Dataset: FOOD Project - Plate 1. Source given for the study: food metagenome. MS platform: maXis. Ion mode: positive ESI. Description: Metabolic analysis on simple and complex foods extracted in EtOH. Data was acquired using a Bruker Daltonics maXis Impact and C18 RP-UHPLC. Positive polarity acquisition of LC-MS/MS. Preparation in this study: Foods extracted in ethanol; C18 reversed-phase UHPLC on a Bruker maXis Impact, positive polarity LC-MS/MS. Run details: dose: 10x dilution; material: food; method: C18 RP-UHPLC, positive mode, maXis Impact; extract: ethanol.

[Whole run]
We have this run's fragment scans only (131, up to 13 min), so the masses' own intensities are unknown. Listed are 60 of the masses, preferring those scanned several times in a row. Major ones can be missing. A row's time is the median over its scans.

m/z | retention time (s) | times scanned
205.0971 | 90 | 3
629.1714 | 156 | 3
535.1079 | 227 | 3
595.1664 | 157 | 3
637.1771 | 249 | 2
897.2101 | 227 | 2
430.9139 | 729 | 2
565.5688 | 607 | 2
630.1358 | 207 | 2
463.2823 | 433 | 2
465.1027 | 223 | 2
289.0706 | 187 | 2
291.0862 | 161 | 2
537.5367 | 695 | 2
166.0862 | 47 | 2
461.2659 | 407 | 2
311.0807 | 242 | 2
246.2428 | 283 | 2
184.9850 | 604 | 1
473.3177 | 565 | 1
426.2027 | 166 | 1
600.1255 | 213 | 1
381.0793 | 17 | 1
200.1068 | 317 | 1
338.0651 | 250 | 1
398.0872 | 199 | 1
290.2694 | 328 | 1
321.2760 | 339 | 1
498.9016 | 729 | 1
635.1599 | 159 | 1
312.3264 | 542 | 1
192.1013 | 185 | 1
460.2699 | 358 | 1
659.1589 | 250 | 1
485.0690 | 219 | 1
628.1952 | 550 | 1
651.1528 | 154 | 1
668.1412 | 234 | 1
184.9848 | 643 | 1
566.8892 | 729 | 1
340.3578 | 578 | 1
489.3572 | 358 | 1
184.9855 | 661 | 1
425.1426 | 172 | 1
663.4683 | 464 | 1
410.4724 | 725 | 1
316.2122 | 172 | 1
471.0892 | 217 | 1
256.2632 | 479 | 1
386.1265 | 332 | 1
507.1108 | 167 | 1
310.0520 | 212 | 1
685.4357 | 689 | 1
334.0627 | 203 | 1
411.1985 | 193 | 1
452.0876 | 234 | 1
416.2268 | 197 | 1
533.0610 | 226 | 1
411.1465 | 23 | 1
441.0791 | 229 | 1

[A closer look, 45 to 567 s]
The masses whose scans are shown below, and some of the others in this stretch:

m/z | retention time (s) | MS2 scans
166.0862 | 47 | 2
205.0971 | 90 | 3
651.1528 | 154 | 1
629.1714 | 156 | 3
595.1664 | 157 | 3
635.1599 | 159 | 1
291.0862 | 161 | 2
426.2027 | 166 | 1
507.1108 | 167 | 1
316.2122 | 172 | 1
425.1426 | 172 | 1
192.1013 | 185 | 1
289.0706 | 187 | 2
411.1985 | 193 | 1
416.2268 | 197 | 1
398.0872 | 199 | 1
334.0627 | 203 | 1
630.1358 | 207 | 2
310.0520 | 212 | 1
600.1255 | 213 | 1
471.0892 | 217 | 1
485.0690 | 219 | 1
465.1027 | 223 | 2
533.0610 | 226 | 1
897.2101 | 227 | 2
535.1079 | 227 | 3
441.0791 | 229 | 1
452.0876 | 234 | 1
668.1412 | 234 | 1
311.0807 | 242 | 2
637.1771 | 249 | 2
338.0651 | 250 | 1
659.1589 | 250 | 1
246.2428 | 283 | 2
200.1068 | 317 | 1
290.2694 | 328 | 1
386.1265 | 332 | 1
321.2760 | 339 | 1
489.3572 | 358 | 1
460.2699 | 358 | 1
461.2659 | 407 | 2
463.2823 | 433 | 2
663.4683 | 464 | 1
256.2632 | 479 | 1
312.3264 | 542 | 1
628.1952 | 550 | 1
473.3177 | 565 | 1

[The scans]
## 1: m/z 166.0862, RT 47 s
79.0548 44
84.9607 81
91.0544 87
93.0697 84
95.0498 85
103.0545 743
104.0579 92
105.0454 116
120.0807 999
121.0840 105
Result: Level 2: Phenylalanine | C9H11NO2 | [M+H]+ | O=C(O)C(N)Cc1ccccc1.
Fragment ions:
79.0548 C6H7+ (piece *c1ccccc1)
91.0544 C7H7+ benzyl/tropylium
93.0697 C7H9+ (piece *Cc1ccccc1)
95.0498 C6H7O+
103.0545 C8H7+
120.0807 C8H10N+ phenylalanine immonium

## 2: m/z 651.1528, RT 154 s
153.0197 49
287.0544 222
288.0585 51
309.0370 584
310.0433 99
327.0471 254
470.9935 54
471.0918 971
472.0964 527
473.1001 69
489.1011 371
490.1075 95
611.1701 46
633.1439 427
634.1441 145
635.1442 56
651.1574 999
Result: C27H32NaO17+; most likely C27H32O17 as [M+Na]+. No structure assigned. Estimated probability 0.95.
Fragment ions:
287.0544 C15H11O6+
309.0370 C15H10NaO6+
327.0471 C15H12NaO7+
472.0964 C21H21NaO11+•
489.1011 C21H22NaO12+
633.1439 C27H30NaO16+
651.1574 precursor

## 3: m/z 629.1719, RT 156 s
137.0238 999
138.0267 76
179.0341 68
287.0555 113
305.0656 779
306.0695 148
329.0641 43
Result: Elutes with scan 2, and the two masses fit one molecule, C27H32O17, as [M+Na]+ there and [M+H]+ here. The ion is then C27H33O17+.
Fragment ions:
137.0238 C7H5O3+
179.0341 C9H7O4+
287.0555 C15H11O6+
305.0656 C15H13O7+

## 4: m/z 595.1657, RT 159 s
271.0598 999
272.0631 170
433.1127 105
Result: Composition C27H31O15+; not identified further. Estimated probability 1.00.
Candidates for C27H31O15 [M]+, with the chance of each:
Pelargonidin-3,5-di-beta-D-glucoside, OCC1OC(Oc2cc3c(OC4OC(CO)C(O)C(O)C4O)cc(O)cc3[o+]c2-c2ccc(O)cc2)C(O)C(O)C1O, p=10%
other, p=90%
Fragment ions:
271.0598 C15H11O5+
433.1127 C21H21O10+

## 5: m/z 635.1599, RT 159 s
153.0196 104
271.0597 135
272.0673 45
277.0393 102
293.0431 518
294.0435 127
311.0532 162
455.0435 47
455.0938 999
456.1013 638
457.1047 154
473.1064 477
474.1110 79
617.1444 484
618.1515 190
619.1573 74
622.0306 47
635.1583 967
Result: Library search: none. No formula scored well. Neutral losses: C6H10O5 to 473.1064, C12H20O10 to 311.0532.

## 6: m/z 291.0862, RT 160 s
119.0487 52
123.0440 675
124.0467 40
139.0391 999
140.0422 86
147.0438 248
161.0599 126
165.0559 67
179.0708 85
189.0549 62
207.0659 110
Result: C15H14O6, seen as [M+H]+. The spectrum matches epicatechin, c12c(O)cc(O)cc1OC(c1ccc(O)c(O)c1)C(O)C2 (MSI level 2). Ambiguous: 3`,4,4`,5,7-Pentahydroxyflavan (Oc1cc(O)c2c(c1)OC(c1ccc(O)c(O)c1)CC2O) fits too.
Fragment ions:
119.0487 C8H7O+
123.0440 C7H7O2+
139.0391 C7H7O3+
147.0438 C9H7O2+
161.0599 C10H9O2+
179.0708 C10H11O3+
189.0549 C11H9O3+
207.0659 C11H11O4+

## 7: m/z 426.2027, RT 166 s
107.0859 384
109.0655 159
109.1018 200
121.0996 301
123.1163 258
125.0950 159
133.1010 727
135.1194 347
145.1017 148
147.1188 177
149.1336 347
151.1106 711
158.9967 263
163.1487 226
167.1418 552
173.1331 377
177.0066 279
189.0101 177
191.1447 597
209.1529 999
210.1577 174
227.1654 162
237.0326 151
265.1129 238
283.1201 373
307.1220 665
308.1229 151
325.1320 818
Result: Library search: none. No formula scored well. Small ions: 173.1331 C13H17+, 163.1487 C12H19+, 145.1017 C11H13+, 133.1010 C10H13+, 109.1018 C8H13+, 107.0859 C8H11+.

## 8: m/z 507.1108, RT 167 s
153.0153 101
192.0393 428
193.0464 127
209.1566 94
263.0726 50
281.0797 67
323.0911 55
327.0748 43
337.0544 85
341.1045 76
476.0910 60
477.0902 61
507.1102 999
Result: Tentatively COc1cc(O)cc(OC)c1OC1OC(COC(=O)c2cc(O)c(O)c(O)c2)C(O)C(O)C1O or a related isomer (C21H24O13, [M+Na]+). Estimated probability 0.52.
Fragment ions:
153.0153 C5H6NaO4+
192.0393 C8H9NaO4+•
193.0464 C8H10NaO4+
323.0911 C19H15O5+
507.1102 precursor

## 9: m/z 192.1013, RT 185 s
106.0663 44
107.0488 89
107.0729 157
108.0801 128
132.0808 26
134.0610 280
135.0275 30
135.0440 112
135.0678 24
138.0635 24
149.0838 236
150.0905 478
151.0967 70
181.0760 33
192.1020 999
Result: Ion formula probably C11H14NO2+. A better scan would help confirm this. Estimated probability 0.87.
Fragment ions:
107.0488 C7H7O+
107.0729 C7H9N+•
108.0801 C7H10N+
132.0808 C9H10N+
134.0610 C8H8NO+
135.0440 C8H7O2+
149.0838 C9H11NO+•
150.0905 C9H12NO+
192.1020 precursor

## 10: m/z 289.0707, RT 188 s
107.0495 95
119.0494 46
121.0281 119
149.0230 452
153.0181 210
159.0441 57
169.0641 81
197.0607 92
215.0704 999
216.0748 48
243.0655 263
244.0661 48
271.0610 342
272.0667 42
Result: [M+H]+ of C15H12O6, probably Dihydrokaempferol, O=C1c2c(O)cc(O)cc2OC(c2ccc(O)cc2)C1O. Estimated probability 0.72.
Candidates for C15H12O6 [M+H]+, with the chance of each:
Dihydrokaempferol, O=C1c2c(O)cc(O)cc2OC(c2ccc(O)cc2)C1O, p=72%
other, p=28%
Fragment ions:
107.0495 C7H7O+
119.0494 C8H7O+
121.0281 C7H5O2+
149.0230 C8H5O3+
153.0181 C7H5O4+
159.0441 C10H7O2+
169.0641 C12H9O+
197.0607 C13H9O2+
215.0704 C13H11O3+
243.0655 C14H11O4+
271.0610 C15H11O5+

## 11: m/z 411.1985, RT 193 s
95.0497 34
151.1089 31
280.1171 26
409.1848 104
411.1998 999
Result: Ion formula probably C19H32NaO8+.

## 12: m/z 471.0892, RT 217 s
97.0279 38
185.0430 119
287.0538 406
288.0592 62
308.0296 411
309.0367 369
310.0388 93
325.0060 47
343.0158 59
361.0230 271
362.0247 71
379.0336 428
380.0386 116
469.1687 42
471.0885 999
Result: Composition C21H20NaO11+; not identified further.

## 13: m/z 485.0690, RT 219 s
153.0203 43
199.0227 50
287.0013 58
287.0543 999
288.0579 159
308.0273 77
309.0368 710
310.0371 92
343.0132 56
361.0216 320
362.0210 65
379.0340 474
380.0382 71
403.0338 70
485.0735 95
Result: C21H18NaO12+; most likely C21H18O12 as [M+Na]+. No structure assigned. Estimated probability 0.99. Likely class: Flavonoids.
Candidates for C21H18O12 [M+Na]+, with the chance of each:
Scutellarein-7-glucuronide, O=C(O)C1OC(Oc2cc3oc(-c4ccc(O)cc4)cc(=O)c3c(O)c2O)C(O)C(O)C1O, p=26%
Luteolin 7-glucuronide, O=C(O)C1OC(Oc2cc(O)c3c(=O)cc(-c4ccc(O)c(O)c4)oc3c2)C(O)C(O)C1O, p=6%
Kaempferol 3-glucuronide, O=C(O)C1OC(Oc2c(-c3ccc(O)cc3)oc3cc(O)cc(O)c3c2=O)C(O)C(O)C1O, p=6%
other, p=62%
Fragment ions:
287.0013 C8H8NaO10+
287.0543 C15H11O6+
309.0368 C15H10NaO6+
485.0735 precursor

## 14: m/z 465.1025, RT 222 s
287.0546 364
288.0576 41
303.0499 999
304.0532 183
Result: Composition C21H21O12+; not identified further. Estimated probability 1.00.
Fragment ions:
287.0546 C15H11O6+
303.0499 C15H11O7+

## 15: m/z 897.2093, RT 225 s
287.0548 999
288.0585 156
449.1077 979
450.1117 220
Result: Composition C42H41O22+; not identified further. Estimated probability 0.94. Likely class: Flavonoids.
Fragment ions:
287.0548 C15H11O6+
449.1077 C21H21O11+

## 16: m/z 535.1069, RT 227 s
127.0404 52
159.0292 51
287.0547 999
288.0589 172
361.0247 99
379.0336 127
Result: Luteolin 7-O-(6''-malonylglucoside), C24H22O14, [M+H]+, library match (level 2). SMILES O=C(O)CC(=O)OCC1OC(Oc2cc(O)c3c(=O)cc(-c4ccc(O)c(O)c4)oc3c2)C(O)C(O)C1O Regioisomers cannot be ruled out by MS2.
Fragment ions:
159.0292 C6H7O5+
287.0547 C15H11O6+

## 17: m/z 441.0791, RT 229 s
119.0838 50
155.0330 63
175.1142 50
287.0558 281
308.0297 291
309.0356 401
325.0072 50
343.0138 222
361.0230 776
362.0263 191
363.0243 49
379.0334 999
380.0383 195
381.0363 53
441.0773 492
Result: C20H18NaO10+; most likely C20H18O10 as [M+Na]+. No structure assigned. Some main peaks are unassigned, so the spectrum may be mixed.

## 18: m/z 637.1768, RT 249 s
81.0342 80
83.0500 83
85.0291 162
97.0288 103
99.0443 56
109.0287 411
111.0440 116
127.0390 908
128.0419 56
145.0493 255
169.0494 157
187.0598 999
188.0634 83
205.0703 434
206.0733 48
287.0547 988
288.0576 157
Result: Composition C29H33O16+; not identified further. Estimated probability 0.98. Likely class: Flavonoids.
Fragment ions:
81.0342 C5H5O+
83.0500 C5H7O+
85.0291 C4H5O2+
97.0288 C5H5O2+
99.0443 C5H7O2+
109.0287 C6H5O2+
111.0440 C6H7O2+
127.0390 C6H7O3+
145.0493 C6H9O4+
169.0494 C8H9O4+
187.0598 C8H11O5+
205.0703 C8H13O6+
287.0547 C15H11O6+

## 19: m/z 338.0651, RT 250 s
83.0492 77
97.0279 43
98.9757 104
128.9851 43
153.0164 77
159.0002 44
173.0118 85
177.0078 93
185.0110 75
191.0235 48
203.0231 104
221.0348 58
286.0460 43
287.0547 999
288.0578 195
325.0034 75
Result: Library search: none. No formula scored well. Small ions: 83.0492 C5H7O+.

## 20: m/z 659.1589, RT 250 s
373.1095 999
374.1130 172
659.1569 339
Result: Tentatively CC(=O)OC1C(O)C(CO)OC(Oc2c(-c3ccc(O)cc3)oc3cc(O)cc(O)c3c2=O)C1OC1OC(C)C(O)C(O)C1O or a related isomer (C29H32O16, [M+Na]+). Estimated probability 0.52. Likely class: Flavonoids.
Fragment ions:
373.1095 C14H22NaO10+
659.1569 precursor

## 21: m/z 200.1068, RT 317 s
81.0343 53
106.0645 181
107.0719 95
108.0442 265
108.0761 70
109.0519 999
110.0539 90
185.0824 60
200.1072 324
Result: Tentatively 3-(4-methylanilino)phenol, Cc1ccc(Nc2cccc(O)c2)cc1 or a related isomer (C13H13NO, [M+H]+). Estimated probability 0.50. Likely class: Benzene and substituted derivatives.
Fragment ions:
81.0343 C5H5O+
106.0645 C7H8N+
108.0442 C6H6NO+
109.0519 C6H7NO+•
200.1072 precursor

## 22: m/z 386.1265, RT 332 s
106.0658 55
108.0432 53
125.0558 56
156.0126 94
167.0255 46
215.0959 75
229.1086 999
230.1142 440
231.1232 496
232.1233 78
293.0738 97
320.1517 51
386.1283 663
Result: C18H20N5O3S+; most likely C18H19N5O3S as [M+H]+. No structure assigned. Estimated probability 0.99.
Candidates for C18H19N5O3S [M+H]+, with the chance of each:
Nc1ccc(S(=O)(=O)Nc2nc3ccccc3nc2N2CCOCC2)cc1, p=11%
other, p=89%
Fragment ions:
106.0658 C7H8N+
215.0959 C8H15N4OS+
229.1086 C12H13N4O+
231.1232 C12H15N4O+
293.0738 C17H13N2OS+
320.1517 C18H18N5O+
386.1283 precursor

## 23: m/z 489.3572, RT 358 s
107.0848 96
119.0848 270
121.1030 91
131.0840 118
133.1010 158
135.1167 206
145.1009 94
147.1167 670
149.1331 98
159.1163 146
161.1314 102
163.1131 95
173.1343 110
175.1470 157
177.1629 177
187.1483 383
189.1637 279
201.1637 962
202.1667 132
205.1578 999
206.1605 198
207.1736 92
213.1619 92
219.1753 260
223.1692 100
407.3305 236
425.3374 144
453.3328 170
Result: Composition C30H49O5+; not identified further. Estimated probability 1.00. Likely class: Prenol lipids.
Fragment ions:
107.0848 C8H11+
119.0848 C9H11+
133.1010 C10H13+
135.1167 C10H15+
145.1009 C11H13+
147.1167 C11H15+
149.1331 C11H17+
159.1163 C12H15+
177.1629 C13H21+
187.1483 C14H19+
189.1637 C14H21+
201.1637 C15H21+
207.1736 C14H23O+
219.1753 C15H23O+
223.1692 C14H23O2+
407.3305 C29H43O+

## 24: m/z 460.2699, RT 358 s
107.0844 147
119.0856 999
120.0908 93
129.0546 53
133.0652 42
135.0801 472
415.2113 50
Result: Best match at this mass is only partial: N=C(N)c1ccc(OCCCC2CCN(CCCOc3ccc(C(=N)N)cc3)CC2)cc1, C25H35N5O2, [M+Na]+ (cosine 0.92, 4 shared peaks). Formula candidates: C26H38NO6+, score 0.59. Assuming C26H38NO6+: assigned ions: 415.2113 C24H31O6+, 135.0801 C9H11O+, 133.0652 C9H9O+, 129.0546 C6H9O3+, 119.0856 C9H11+.

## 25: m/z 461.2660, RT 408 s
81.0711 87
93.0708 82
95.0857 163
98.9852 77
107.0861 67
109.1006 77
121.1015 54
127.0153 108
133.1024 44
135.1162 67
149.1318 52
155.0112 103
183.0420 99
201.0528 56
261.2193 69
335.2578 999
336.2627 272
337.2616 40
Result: C23H42O7P+; most likely C23H41O7P as [M+H]+. No structure assigned. Estimated probability 0.99.
Candidates for C23H41O7P [M+H]+, with the chance of each:
CCC=CCC=CCC=CCCCCCCCC(=O)OCC(O)COP(=O)(O)OCC, p=44%
CCC=CCC=CCC=CCCCCCCCC(=O)OC(CO)COP(=O)(O)OCC (in silico), p=4%
other, p=52%
Fragment ions:
93.0708 C7H9+
95.0857 C7H11+
98.9852 H4O4P+
107.0861 C8H11+
109.1006 C8H13+
121.1015 C9H13+
127.0153 C2H8O4P+
135.1162 C10H15+
149.1318 C11H17+
155.0112 C3H8O5P+
183.0420 C5H12O5P+
201.0528 C5H14O6P+
335.2578 C21H35O3+

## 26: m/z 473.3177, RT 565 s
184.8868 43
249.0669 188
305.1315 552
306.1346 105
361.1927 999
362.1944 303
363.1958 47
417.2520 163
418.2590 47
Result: C29H46O3P+; most likely C29H45O3P as [M+H]+. No structure assigned. Estimated probability 0.94.
Candidates for C29H45O3P [M+H]+, with the chance of each:
CC(C)(C)c1ccc(OP(C)(=O)Oc2ccc(C(C)(C)C)cc2C(C)(C)C)c(C(C)(C)C)c1, p=25%
bis(2,4-ditert-butylphenyl) methyl phosphite, COP(Oc1ccc(C(C)(C)C)cc1C(C)(C)C)Oc1ccc(C(C)(C)C)cc1C(C)(C)C, p=14%
Cc1cc(C(C)(C)C)c(OP(O)Oc2ccc(C(C)(C)C)cc2C(C)(C)C)c(C(C)(C)C)c1, p=11%
other, p=50%
Fragment ions:
249.0669 C13H14O3P+
361.1927 C21H30O3P+

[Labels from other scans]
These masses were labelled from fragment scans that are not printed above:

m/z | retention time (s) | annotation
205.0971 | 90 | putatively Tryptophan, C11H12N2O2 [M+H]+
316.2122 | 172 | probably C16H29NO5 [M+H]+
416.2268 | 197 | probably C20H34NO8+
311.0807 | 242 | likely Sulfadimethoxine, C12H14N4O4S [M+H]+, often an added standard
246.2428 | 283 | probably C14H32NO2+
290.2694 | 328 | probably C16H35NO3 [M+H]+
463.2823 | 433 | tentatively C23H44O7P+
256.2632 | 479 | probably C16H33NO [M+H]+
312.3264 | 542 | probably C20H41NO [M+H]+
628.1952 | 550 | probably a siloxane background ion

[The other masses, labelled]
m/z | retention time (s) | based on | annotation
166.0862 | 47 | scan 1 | putatively Phenylalanine, C9H11NO2 [M+H]+
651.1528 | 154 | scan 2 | probably C27H32O17 [M+Na]+
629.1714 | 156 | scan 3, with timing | probably [M+H]+ of the molecule that gives 651.1528 (C27H32O17)
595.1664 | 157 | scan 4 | C27H31O15+
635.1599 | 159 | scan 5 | no label
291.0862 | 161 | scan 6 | putatively epicatechin or an isomer, C15H14O6 [M+H]+
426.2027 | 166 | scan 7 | no label
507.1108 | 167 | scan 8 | tentatively COc1cc(O)cc(OC)c1OC1OC(COC(=O)c2cc(O)c(O)c(O)c2)C(O)C(O)C1O or an isomer, C21H24O13 [M+Na]+
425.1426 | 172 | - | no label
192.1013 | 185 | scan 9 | tentatively C11H14NO2+
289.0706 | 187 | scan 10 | likely Dihydrokaempferol, C15H12O6 [M+H]+
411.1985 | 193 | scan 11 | tentatively C19H32NaO8+
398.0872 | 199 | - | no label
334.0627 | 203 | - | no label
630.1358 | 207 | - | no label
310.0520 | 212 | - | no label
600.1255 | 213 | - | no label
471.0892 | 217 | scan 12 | probably C21H20NaO11+
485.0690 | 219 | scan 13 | probably C21H18O12 [M+Na]+
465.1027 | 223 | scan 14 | C21H21O12+
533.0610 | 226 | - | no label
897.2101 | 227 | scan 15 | C42H41O22+
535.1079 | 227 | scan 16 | putatively Luteolin 7-O-(6''-malonylglucoside) or an isomer, C24H22O14 [M+H]+
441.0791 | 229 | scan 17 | probably C20H18O10 [M+Na]+ (the spectrum may be mixed)
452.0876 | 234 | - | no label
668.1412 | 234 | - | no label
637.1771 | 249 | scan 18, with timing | probably [M+H]+ of the molecule that gives 659.1589 (C29H32O16)
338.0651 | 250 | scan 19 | no label
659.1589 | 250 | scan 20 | tentatively CC(=O)OC1C(O)C(CO)OC(Oc2c(-c3ccc(O)cc3)oc3cc(O)cc(O)c3c2=O)C1OC1OC(C)C(O)C(O)C1O or an isomer, C29H32O16 [M+Na]+
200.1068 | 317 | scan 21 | tentatively 3-(4-methylanilino)phenol or an isomer, C13H13NO [M+H]+
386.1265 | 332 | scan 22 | probably C18H19N5O3S [M+H]+
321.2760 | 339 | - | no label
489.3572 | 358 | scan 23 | C30H49O5+
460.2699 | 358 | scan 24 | no label
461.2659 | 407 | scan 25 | probably C23H41O7P [M+H]+
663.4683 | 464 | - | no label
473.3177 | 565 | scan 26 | probably C29H45O3P [M+H]+

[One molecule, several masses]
- At 154 s, 2 masses probably come from one molecule, C27H32O17: 651.1528 [M+Na]+ and 629.1714 [M+H]+.
- At 250 s, 2 masses probably come from one molecule, tentatively CC(=O)OC1C(O)C(CO)OC(Oc2c(-c3ccc(O)cc3)oc3cc(O)cc(O)c3c2=O)C1OC1OC(C)C(O)C(O)C1O or an isomer (C29H32O16): 659.1589 [M+Na]+ and 637.1771 [M+H]+.